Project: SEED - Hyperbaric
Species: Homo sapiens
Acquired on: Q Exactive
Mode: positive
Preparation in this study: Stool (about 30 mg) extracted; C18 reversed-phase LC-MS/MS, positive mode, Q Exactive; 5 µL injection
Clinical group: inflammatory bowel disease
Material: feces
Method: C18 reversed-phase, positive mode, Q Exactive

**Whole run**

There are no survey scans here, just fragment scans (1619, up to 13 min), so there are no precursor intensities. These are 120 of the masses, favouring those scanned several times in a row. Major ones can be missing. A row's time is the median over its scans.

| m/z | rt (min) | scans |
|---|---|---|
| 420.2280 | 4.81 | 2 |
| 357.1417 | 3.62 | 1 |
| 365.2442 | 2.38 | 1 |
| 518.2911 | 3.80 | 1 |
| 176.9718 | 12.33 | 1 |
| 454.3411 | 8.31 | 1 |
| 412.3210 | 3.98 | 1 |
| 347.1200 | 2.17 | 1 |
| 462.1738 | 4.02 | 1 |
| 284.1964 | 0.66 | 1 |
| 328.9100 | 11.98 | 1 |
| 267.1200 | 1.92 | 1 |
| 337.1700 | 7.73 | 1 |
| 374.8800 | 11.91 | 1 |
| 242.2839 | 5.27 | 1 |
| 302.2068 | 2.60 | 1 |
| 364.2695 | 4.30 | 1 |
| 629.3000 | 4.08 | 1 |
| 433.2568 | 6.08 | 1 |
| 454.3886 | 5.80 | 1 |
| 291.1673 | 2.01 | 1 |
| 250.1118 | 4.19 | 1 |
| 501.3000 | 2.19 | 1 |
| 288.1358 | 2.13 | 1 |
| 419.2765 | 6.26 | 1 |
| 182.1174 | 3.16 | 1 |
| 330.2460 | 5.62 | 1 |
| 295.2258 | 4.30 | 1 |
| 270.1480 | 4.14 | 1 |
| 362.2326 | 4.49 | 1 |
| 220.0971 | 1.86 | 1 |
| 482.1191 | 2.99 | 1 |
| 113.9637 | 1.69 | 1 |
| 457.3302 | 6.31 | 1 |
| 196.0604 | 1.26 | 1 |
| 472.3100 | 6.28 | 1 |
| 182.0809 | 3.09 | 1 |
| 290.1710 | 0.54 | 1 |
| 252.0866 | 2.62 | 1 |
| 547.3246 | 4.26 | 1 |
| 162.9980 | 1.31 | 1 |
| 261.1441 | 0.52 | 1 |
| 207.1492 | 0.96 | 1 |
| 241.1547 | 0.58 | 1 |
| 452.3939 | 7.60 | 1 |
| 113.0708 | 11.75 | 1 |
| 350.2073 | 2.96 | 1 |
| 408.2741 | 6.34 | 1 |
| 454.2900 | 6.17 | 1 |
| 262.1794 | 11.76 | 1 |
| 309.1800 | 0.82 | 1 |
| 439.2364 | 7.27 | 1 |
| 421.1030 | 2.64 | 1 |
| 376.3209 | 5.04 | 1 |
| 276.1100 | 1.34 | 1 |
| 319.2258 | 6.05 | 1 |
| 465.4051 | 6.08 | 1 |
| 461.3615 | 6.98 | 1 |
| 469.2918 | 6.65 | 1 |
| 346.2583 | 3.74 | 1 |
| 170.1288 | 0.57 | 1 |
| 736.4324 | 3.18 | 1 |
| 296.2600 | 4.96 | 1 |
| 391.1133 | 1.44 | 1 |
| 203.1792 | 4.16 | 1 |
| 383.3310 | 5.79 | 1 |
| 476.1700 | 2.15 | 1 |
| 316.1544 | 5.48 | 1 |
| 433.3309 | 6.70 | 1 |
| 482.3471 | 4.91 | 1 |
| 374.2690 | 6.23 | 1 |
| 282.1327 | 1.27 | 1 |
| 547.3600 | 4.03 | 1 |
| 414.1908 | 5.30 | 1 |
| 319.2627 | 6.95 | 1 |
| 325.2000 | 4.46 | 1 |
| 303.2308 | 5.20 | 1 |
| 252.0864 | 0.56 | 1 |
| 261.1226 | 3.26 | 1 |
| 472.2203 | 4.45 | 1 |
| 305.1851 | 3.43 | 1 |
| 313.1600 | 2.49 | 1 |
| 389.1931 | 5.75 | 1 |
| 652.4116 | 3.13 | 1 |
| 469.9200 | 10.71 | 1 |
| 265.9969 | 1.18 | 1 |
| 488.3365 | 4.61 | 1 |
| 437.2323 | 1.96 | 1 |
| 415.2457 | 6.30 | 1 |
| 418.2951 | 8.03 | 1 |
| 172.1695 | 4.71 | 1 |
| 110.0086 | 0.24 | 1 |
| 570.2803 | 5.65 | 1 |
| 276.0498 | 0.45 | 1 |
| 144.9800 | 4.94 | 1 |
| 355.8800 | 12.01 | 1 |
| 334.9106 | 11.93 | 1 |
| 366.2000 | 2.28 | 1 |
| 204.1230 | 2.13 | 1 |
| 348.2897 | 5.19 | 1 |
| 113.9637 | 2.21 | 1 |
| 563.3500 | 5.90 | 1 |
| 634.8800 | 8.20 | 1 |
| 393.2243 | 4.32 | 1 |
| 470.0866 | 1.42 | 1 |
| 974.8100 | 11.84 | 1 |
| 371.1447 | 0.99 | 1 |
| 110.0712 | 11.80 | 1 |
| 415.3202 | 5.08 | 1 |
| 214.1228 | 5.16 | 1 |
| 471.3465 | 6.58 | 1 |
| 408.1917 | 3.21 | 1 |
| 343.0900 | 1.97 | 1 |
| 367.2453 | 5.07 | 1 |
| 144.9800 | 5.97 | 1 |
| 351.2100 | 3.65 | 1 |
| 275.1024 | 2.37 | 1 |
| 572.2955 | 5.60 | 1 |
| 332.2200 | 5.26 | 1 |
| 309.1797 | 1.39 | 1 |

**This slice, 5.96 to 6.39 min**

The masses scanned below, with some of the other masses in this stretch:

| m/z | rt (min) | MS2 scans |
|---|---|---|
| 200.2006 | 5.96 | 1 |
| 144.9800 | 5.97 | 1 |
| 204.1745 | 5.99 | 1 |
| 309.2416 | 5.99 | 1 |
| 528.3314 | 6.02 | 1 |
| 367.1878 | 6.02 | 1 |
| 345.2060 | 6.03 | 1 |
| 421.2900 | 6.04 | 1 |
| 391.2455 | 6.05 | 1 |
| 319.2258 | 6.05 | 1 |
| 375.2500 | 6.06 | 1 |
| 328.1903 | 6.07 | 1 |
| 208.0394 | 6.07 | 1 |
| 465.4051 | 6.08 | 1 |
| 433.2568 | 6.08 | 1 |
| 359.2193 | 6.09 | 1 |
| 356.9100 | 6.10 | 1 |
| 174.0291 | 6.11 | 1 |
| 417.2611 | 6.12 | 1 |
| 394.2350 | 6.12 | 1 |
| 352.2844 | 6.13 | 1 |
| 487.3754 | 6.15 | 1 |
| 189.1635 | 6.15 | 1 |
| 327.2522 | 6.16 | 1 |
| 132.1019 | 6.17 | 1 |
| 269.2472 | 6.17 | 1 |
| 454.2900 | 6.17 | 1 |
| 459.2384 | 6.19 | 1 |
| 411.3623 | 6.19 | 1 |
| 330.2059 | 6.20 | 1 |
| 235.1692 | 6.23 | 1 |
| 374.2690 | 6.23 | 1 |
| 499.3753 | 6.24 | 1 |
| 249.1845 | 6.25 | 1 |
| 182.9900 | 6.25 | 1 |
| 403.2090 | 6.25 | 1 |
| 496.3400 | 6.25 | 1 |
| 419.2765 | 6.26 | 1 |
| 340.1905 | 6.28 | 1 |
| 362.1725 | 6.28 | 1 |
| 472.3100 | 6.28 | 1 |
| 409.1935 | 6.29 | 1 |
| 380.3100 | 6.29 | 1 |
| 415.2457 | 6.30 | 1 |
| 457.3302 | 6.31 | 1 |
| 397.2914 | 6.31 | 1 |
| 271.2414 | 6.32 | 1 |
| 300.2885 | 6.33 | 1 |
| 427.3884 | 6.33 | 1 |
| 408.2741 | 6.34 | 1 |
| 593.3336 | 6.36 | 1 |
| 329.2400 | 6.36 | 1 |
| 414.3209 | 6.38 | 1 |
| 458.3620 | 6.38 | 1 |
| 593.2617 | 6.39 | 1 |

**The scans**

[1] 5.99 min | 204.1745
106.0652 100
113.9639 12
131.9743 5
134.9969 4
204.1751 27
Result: Ion formula C14H22N+; adduct and structure open. Confidence 0.99.
Peak formulas, by exact mass:
  204.1751 precursor
  106.0652 C7H8N+ (loss of C7H14)

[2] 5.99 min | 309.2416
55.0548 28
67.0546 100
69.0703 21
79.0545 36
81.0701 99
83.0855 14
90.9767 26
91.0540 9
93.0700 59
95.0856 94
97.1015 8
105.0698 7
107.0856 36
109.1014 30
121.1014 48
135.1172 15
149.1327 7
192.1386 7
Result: Ion formula C19H33O3+; adduct and structure open. Confidence 1.00.
Peak formulas, by exact mass:
  149.1327 C11H17+
  135.1172 C10H15+
  121.1014 C9H13+
  109.1014 C8H13+
  107.0856 C8H11+
  105.0698 C8H9+
  97.1015 C7H13+
  95.0856 C7H11+
  93.0700 C7H9+
  91.0540 C7H7+
  83.0855 C6H11+
  81.0701 C6H9+
  79.0545 C6H7+
  69.0703 C5H9+
  67.0546 C5H7+
  55.0548 C4H7+
Ranked candidates for C19H34O4 [M+H-H2O]+:
  Avocadyne Acetate, C#CCCCCCCCCCCCC(O)CC(O)COC(C)=O: 11%
  none of these: 89%

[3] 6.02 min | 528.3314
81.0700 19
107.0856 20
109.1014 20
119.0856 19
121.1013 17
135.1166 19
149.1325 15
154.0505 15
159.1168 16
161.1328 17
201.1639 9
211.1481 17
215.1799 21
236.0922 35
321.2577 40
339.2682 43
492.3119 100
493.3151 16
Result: C31H46NO6+; most likely C31H45NO6 as [M+H]+. No structure assigned. Confidence 0.87. Likely class: Steroids and steroid derivatives.
Peak formulas, by exact mass:
  492.3119 C31H42NO4+ (loss of 2 H2O)
  339.2682 C24H35O+
  321.2577 C24H33+
  236.0922 C12H14NO4+
  215.1799 C16H23+
  211.1481 C16H19+
  201.1639 C15H21+
  161.1328 C12H17+
  159.1168 C12H15+
  154.0505 C7H8NO3+
  149.1325 C11H17+
  135.1166 C10H15+
  121.1013 C9H13+
  119.0856 C9H11+
  109.1014 C8H13+
  107.0856 C8H11+
  81.0700 C6H9+
Ranked candidates for C31H45NO6 [M+H]+:
  CC(CCC(=O)Nc1ccc(O)c(C(=O)O)c1)C1CCC2C3CCC4CC(O)CCC4(C)C3CC(O)C12C (in silico): 15%
  CC(CCC(=O)Nc1ccc(O)c(C(=O)O)c1)C1CCC2C3C(O)CC4CC(O)CCC4(C)C3CCC12C: 6%
  none of these: 79%

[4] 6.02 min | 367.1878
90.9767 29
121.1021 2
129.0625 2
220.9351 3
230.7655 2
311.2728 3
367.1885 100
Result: Ion formula C21H28NaO4+; adduct and structure open. This ion alone may not settle the call.

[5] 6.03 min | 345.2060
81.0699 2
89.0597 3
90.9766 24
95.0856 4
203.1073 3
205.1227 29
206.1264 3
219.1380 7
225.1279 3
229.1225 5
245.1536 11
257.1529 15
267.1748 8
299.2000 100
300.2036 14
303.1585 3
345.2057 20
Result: C21H29O4+; most likely C21H28O4 as [M+H]+. No structure assigned. Confidence 0.90. Likely class: Prenol lipids.
Peak formulas, by exact mass:
  345.2057 precursor
  299.2000 C20H27O2+ (loss of CH2O2)
  267.1748 C19H23O+ (loss of C2H6O3)
  257.1529 C17H21O2+ (loss of C4H8O2)
  245.1536 C16H21O2+
  229.1225 C15H17O2+
  219.1380 C14H19O2+
  205.1227 C13H17O2+
Ranked candidates for C21H28O4 [M+H]+:
  Triptobenzene H, COc1c(C(C)C)cc(O)c2c1CCC1C(C)=C(C(=O)O)CCC21C: 8%
  COc1c(C(C)C)cc2c(c1O)CC13CCCC(C)(C(=O)O1)C3CC2: 3%
  COc1c(C(C)C)cc2c(c1O)C13CCC(OC1=O)C(C)(C)C3CC2: 3%
  none of these: 86%

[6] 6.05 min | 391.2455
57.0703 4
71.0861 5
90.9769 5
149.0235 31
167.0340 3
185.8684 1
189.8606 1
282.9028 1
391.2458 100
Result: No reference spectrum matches. Tentative formulas, best first: C21H36NaO5+ 0.09. Low-mass fragments fit 71.0861 C5H11+, 57.0703 C4H9+.

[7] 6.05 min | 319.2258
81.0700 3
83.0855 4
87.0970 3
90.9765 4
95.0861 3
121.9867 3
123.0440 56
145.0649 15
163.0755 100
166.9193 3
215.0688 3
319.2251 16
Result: Tentative composition C20H31O3+. Confidence 0.65.
Peak formulas, by exact mass:
  319.2251 precursor
  163.0755 C10H11O2+
  145.0649 C10H9O+
  123.0440 C7H7O2+
  83.0855 C6H11+

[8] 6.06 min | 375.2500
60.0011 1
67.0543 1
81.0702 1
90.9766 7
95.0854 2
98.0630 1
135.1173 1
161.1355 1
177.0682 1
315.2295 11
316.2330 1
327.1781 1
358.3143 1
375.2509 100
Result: C21H36NaO4+; most likely C21H36O4 as [M+Na]+. No structure assigned. Confidence 0.94.
Peak formulas, by exact mass:
  375.2509 precursor
  315.2295 C19H32NaO2+ (loss of C2H4O2)
  135.1173 C10H15+
  95.0854 C7H11+
  81.0702 C6H9+
  67.0543 C5H7+

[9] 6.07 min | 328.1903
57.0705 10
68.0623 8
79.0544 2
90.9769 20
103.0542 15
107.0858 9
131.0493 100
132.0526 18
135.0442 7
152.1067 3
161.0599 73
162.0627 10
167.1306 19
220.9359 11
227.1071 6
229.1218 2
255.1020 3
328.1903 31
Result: Ion formula C20H26NO3+; adduct and structure open. Confidence 1.00. Likely class: Benzodioxoles.
Peak formulas, by exact mass:
  328.1903 precursor
  227.1071 C15H15O2+
  161.0599 C10H9O2+
  135.0442 C8H7O2+
  131.0493 C9H7O+
  107.0858 C8H11+
  103.0542 C8H7+
  57.0705 C4H9+

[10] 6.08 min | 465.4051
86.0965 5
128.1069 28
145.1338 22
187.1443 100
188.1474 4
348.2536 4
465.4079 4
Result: Formula C28H52N2O3 ([M+H]+), rings plus double bonds: 4. No structure assigned.
Peak formulas, by exact mass:
  465.4079 precursor
  187.1443 C9H19N2O2+
  145.1338 C7H17N2O+
  128.1069 C7H14NO+
  86.0965 C5H12N+

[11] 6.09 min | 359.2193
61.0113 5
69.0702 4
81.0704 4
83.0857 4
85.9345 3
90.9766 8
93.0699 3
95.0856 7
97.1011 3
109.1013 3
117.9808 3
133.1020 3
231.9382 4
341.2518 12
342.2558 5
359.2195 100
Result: Tentative composition C20H32NaO4+.

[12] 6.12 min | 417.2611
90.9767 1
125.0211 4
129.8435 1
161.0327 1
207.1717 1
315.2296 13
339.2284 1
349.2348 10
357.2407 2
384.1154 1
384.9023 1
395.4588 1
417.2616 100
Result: C23H38NaO5+; most likely C23H38O5 as [M+Na]+. No structure assigned. Confidence 0.90.
Peak formulas, by exact mass:
  417.2616 precursor
  357.2407 C21H34NaO3+ (loss of C2H4O2)
  349.2348 C19H34NaO4+ (loss of C4H4O)
  339.2284 C21H32NaO2+ (loss of C2H6O3)
  315.2296 C19H32NaO2+
  207.1717 C12H24NaO+
  125.0211 C4H6NaO3+

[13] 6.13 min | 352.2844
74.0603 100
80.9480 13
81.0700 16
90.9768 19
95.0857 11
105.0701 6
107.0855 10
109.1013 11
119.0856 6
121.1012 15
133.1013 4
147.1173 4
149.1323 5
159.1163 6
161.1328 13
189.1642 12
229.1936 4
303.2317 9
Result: Ion formula C21H38NO3+; adduct and structure open. Confidence 0.99.
Peak formulas, by exact mass:
  303.2317 C20H31O2+
  189.1642 C14H21+
  161.1328 C12H17+
  159.1163 C12H15+
  149.1323 C11H17+
  147.1173 C11H15+
  133.1013 C10H13+
  121.1012 C9H13+
  119.0856 C9H11+
  109.1013 C8H13+
  107.0855 C8H11+
  105.0701 C8H9+
  95.0857 C7H11+
  81.0700 C6H9+
  74.0603 C3H8NO+
Ranked candidates for C21H37NO3 [M+H]+:
  CON(C)C(=O)C(C)C(O)CC1C(C)=CCC2C(C)(C)CCCC12C: 6%
  C=C1CCC2C(O)C(C3(C)CCC(O)CC3CNCCO)CCC12C: 5%
  none of these: 89%

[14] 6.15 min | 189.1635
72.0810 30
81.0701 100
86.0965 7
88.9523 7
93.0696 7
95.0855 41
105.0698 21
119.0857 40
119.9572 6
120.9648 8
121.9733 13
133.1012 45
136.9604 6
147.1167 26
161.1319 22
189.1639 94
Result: Ion formula C14H21+; adduct and structure open. Confidence 1.00.
Peak formulas, by exact mass:
  189.1639 precursor
  161.1319 C12H17+ (loss of C2H4)
  147.1167 C11H15+ (loss of C3H6)
  133.1012 C10H13+ (loss of C4H8)
  119.0857 C9H11+ (loss of C5H10)
  105.0698 C8H9+ (loss of C6H12)
  95.0855 C7H11+ (loss of C7H10)
  93.0696 C7H9+ (loss of C7H12)
  81.0701 C6H9+

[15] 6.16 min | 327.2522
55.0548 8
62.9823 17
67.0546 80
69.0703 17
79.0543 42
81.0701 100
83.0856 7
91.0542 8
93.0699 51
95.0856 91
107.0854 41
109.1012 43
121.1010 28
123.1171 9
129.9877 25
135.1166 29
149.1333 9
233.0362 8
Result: C19H35O4+; most likely C19H34O4 as [M+H]+. No structure assigned. Confidence 0.78.
Peak formulas, by exact mass:
  149.1333 C11H17+
  135.1166 C10H15+
  123.1171 C9H15+
  121.1010 C9H13+
  109.1012 C8H13+
  107.0854 C8H11+
  95.0856 C7H11+
  93.0699 C7H9+
  91.0542 C7H7+
  83.0856 C6H11+
  81.0701 C6H9+
  79.0543 C6H7+
  69.0703 C5H9+
  67.0546 C5H7+
  55.0548 C4H7+

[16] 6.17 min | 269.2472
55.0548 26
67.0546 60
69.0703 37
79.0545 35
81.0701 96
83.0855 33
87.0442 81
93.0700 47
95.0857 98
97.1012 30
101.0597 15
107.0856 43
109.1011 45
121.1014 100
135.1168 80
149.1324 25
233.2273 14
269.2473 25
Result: Ion formula C17H33O2+; adduct and structure open. Confidence 1.00.
Peak formulas, by exact mass:
  269.2473 precursor
  233.2273 C17H29+ (loss of 2 H2O)
  135.1168 C10H15+
  121.1014 C9H13+
  109.1011 C8H13+
  107.0856 C8H11+
  101.0597 C5H9O2+
  97.1012 C7H13+
  95.0857 C7H11+
  93.0700 C7H9+
  87.0442 C4H7O2+
  83.0855 C6H11+
  81.0701 C6H9+
  79.0545 C6H7+
  69.0703 C5H9+
  67.0546 C5H7+
  55.0548 C4H7+

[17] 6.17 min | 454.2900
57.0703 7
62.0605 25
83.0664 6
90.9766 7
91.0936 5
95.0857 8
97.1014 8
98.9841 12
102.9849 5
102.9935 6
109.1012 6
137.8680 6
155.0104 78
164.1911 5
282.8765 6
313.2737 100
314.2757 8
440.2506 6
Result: Fragments are those of a lysophosphatidylethanolamine. Mass fits LPE 16:0, C21H44NO7P, as [M+H]+.
Peak formulas, by exact mass:
  313.2737 C19H37O3+
  155.0104 C3H8O5P+
  109.1012 C8H13+
  98.9841 H4O4P+
  97.1014 C7H13+
  95.0857 C7H11+
  62.0605 C2H8NO+
  57.0703 C4H9+

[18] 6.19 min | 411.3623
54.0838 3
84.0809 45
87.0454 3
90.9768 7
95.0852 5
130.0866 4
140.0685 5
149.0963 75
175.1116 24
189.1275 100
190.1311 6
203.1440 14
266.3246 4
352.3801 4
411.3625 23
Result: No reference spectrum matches. No formula scored well. Low-mass fragments fit 149.0963 C10H13O+, 95.0852 C7H11+, 84.0809 C5H10N+. Commonly read as 84.0809 (lysine or pipecolate immonium), though other structures fit.

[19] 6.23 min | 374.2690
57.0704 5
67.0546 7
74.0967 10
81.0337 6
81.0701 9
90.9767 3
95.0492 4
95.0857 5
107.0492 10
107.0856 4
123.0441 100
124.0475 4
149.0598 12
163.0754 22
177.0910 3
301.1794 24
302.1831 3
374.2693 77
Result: C23H36NO3+; most likely C23H35NO3 as [M+H]+. No structure assigned. Confidence 0.97. Likely class: Phenols.
Peak formulas, by exact mass:
  374.2693 precursor
  301.1794 C19H25O3+ (loss of C4H11N)
  163.0754 C10H11O2+
  149.0598 C9H9O2+
  123.0441 C7H7O2+
  107.0856 C8H11+
  107.0492 C7H7O+
  95.0857 C7H11+
  81.0701 C6H9+
  81.0337 C5H5O+
  74.0967 C4H12N+
  67.0546 C5H7+
  57.0704 C4H9+
Ranked candidates for C23H35NO3 [M+H]+:
  CC(C)CNC(=O)C=CC=CCCCCCCCCc1ccc(O)c(O)c1 (in silico): 20%
  none of these: 80%

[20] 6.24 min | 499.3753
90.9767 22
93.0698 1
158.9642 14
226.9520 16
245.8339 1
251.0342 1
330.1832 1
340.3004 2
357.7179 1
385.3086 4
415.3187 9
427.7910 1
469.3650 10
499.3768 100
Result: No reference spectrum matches. No formula scored well. Precursor loses CH2O to 469.3650. Low-mass fragments fit 93.0698 C7H9+.

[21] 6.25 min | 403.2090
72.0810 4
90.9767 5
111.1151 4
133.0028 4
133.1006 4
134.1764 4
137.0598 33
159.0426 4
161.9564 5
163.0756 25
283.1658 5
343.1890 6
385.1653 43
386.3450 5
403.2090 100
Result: Tentative composition C21H32NaO6+. Confidence 0.75.
Peak formulas, by exact mass:
  403.2090 precursor
  343.1890 C19H28NaO4+ (loss of C2H4O2)
  283.1658 C17H24NaO2+
  163.0756 C10H11O2+
  159.0426 C8H8NaO2+
  137.0598 C8H9O2+
  133.1006 C10H13+
Ranked candidates for C21H32O6 [M+Na]+:
  Diacetoxy-6-gingerdiol, CCCCCC(CC(CCc1ccc(O)c(OC)c1)OC(C)=O)OC(C)=O: 39%
  CCCC(=O)OC(CCc1ccc(O)c(OC)c1)CC(CCC)OC(C)=O (in silico): 3%
  none of these: 58%

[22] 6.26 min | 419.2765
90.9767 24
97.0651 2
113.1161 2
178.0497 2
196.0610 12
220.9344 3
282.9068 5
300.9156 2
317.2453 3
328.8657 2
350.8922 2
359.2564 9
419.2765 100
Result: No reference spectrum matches. No formula scored well. Precursor loses C2H4O2 to 359.2564. Low-mass fragments fit 97.0651 C6H9O+.

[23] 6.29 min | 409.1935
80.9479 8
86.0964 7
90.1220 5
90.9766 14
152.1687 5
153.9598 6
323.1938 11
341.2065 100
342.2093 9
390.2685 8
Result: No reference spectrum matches. No formula scored well. Precursor loses C3H2O3 to 323.1938. Low-mass fragments fit 86.0964 C5H12N+.

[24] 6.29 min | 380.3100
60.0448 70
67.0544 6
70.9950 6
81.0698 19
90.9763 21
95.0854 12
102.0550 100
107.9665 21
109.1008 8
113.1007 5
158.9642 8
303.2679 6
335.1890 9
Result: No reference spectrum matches. No formula scored well. Low-mass fragments fit 109.1008 C8H13+, 102.0550 C4H8NO2+, 95.0854 C7H11+, 81.0698 C6H9+, 67.0544 C5H7+, 60.0448 C2H6NO+.

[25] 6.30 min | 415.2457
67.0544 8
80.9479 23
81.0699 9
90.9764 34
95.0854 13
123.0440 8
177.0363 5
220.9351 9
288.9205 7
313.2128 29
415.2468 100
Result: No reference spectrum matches. No formula scored well. Low-mass fragments fit 123.0440 C7H7O2+, 95.0854 C7H11+, 81.0699 C6H9+, 67.0544 C5H7+.

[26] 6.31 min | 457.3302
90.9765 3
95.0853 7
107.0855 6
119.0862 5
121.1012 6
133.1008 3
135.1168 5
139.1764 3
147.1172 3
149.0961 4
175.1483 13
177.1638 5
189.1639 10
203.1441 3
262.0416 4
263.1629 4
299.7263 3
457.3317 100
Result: Tentative composition C29H45O4+. Confidence 0.84.
Peak formulas, by exact mass:
  457.3317 precursor
  189.1639 C14H21+
  177.1638 C13H21+
  175.1483 C13H19+
  149.0961 C10H13O+
  147.1172 C11H15+
  135.1168 C10H15+
  133.1008 C10H13+
  121.1012 C9H13+
  119.0862 C9H11+
  107.0855 C8H11+
  95.0853 C7H11+
Ranked candidates for C29H44O4 [M+H]+:
  CC12CCC(C(=O)O)CC1C1=CC(=O)C3C4(C)CCC(O)C(C)(C)C4CCC3(C)C1(C)CC2: 29%
  CC1CCCC2(C)CCC3(C)C(=CC(=O)C4C5(C)CCC(O)C(C)(C(=O)O)C5CCC43C)C12: 14%
  COC(=O)C1CCC2(C)CCC3C(=CC(=O)C4C3(C)CCC3C(C)(C)C(O)CCC34C)C2C1: 10%
  CC1(C(=O)O)CCC2(C)CCC3C(=CC(=O)C4C3(C)CCC3C(C)(C)C(O)CCC34C)C2C1: 7%
  CC1C(O)CCC2(C)C1CCC1(C)C2C(=O)C=C2C3CC(C)(C(=O)O)CCC3(C)CCC21C: 6%
  none of these: 34%

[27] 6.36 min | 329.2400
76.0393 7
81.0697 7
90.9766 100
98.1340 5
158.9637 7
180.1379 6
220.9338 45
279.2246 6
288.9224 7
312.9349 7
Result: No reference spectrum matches. No formula scored well. Low-mass fragments fit 81.0697 C6H9+, 76.0393 C2H6NO2+.

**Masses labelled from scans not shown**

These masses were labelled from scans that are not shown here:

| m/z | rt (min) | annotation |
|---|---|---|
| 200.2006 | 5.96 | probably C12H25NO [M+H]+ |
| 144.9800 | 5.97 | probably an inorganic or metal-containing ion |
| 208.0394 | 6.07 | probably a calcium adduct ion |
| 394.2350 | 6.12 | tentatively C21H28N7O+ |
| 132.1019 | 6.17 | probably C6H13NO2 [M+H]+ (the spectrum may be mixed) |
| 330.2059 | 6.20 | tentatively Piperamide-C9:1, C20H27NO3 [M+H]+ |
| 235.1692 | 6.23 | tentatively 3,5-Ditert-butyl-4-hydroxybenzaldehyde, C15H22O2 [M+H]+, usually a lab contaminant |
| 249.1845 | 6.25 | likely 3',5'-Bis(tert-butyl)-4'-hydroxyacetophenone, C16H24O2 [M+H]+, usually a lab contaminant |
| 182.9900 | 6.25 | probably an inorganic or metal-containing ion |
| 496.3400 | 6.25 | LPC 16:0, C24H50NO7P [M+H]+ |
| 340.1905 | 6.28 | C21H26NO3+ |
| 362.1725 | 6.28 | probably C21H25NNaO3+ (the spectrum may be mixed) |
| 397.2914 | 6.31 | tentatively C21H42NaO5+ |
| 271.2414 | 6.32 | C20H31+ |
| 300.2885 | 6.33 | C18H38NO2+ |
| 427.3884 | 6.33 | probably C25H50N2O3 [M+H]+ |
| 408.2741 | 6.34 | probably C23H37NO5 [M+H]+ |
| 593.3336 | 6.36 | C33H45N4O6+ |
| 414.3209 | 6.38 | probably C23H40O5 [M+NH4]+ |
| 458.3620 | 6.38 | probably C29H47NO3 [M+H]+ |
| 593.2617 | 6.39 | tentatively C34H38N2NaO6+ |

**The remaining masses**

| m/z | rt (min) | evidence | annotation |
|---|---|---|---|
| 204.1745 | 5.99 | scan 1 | C14H22N+ |
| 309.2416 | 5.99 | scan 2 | C19H33O3+ |
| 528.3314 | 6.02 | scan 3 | probably C31H45NO6 [M+H]+ |
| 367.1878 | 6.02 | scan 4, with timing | probably [M+Na]+ of the molecule that gives 345.2060 (C21H28O4) |
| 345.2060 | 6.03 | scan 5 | probably C21H28O4 [M+H]+ |
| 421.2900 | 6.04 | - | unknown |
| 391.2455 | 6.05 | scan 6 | unknown |
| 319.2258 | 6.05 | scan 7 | tentatively C20H31O3+ |
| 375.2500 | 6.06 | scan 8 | probably C21H36O4 [M+Na]+ |
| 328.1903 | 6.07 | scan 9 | C20H26NO3+ |
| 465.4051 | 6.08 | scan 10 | probably C28H52N2O3 [M+H]+ |
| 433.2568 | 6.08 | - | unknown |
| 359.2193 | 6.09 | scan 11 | tentatively C20H32NaO4+ |
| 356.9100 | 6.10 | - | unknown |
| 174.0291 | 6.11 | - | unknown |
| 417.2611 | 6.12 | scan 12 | probably C23H38O5 [M+Na]+ |
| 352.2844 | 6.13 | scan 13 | C21H38NO3+ |
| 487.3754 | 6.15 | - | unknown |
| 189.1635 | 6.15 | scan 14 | C14H21+ |
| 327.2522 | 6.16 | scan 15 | probably C19H34O4 [M+H]+ |
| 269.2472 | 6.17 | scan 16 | C17H33O2+ |
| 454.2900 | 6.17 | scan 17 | LPE 16:0, C21H44NO7P [M+H]+ |
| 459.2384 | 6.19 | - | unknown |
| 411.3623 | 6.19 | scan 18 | unknown |
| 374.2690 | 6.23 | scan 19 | probably C23H35NO3 [M+H]+ |
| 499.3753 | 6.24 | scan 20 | unknown |
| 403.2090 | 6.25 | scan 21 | tentatively C21H32NaO6+ |
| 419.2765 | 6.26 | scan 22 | unknown |
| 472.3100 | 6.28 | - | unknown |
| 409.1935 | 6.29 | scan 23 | unknown |
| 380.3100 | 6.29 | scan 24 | unknown |
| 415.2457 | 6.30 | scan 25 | unknown |
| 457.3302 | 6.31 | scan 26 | tentatively C29H45O4+ |
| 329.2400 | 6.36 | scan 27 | unknown |

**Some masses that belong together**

- At 6.03 min, 2 masses probably come from one molecule, C21H28O4: 345.2060 [M+H]+ and 367.1878 [M+Na]+.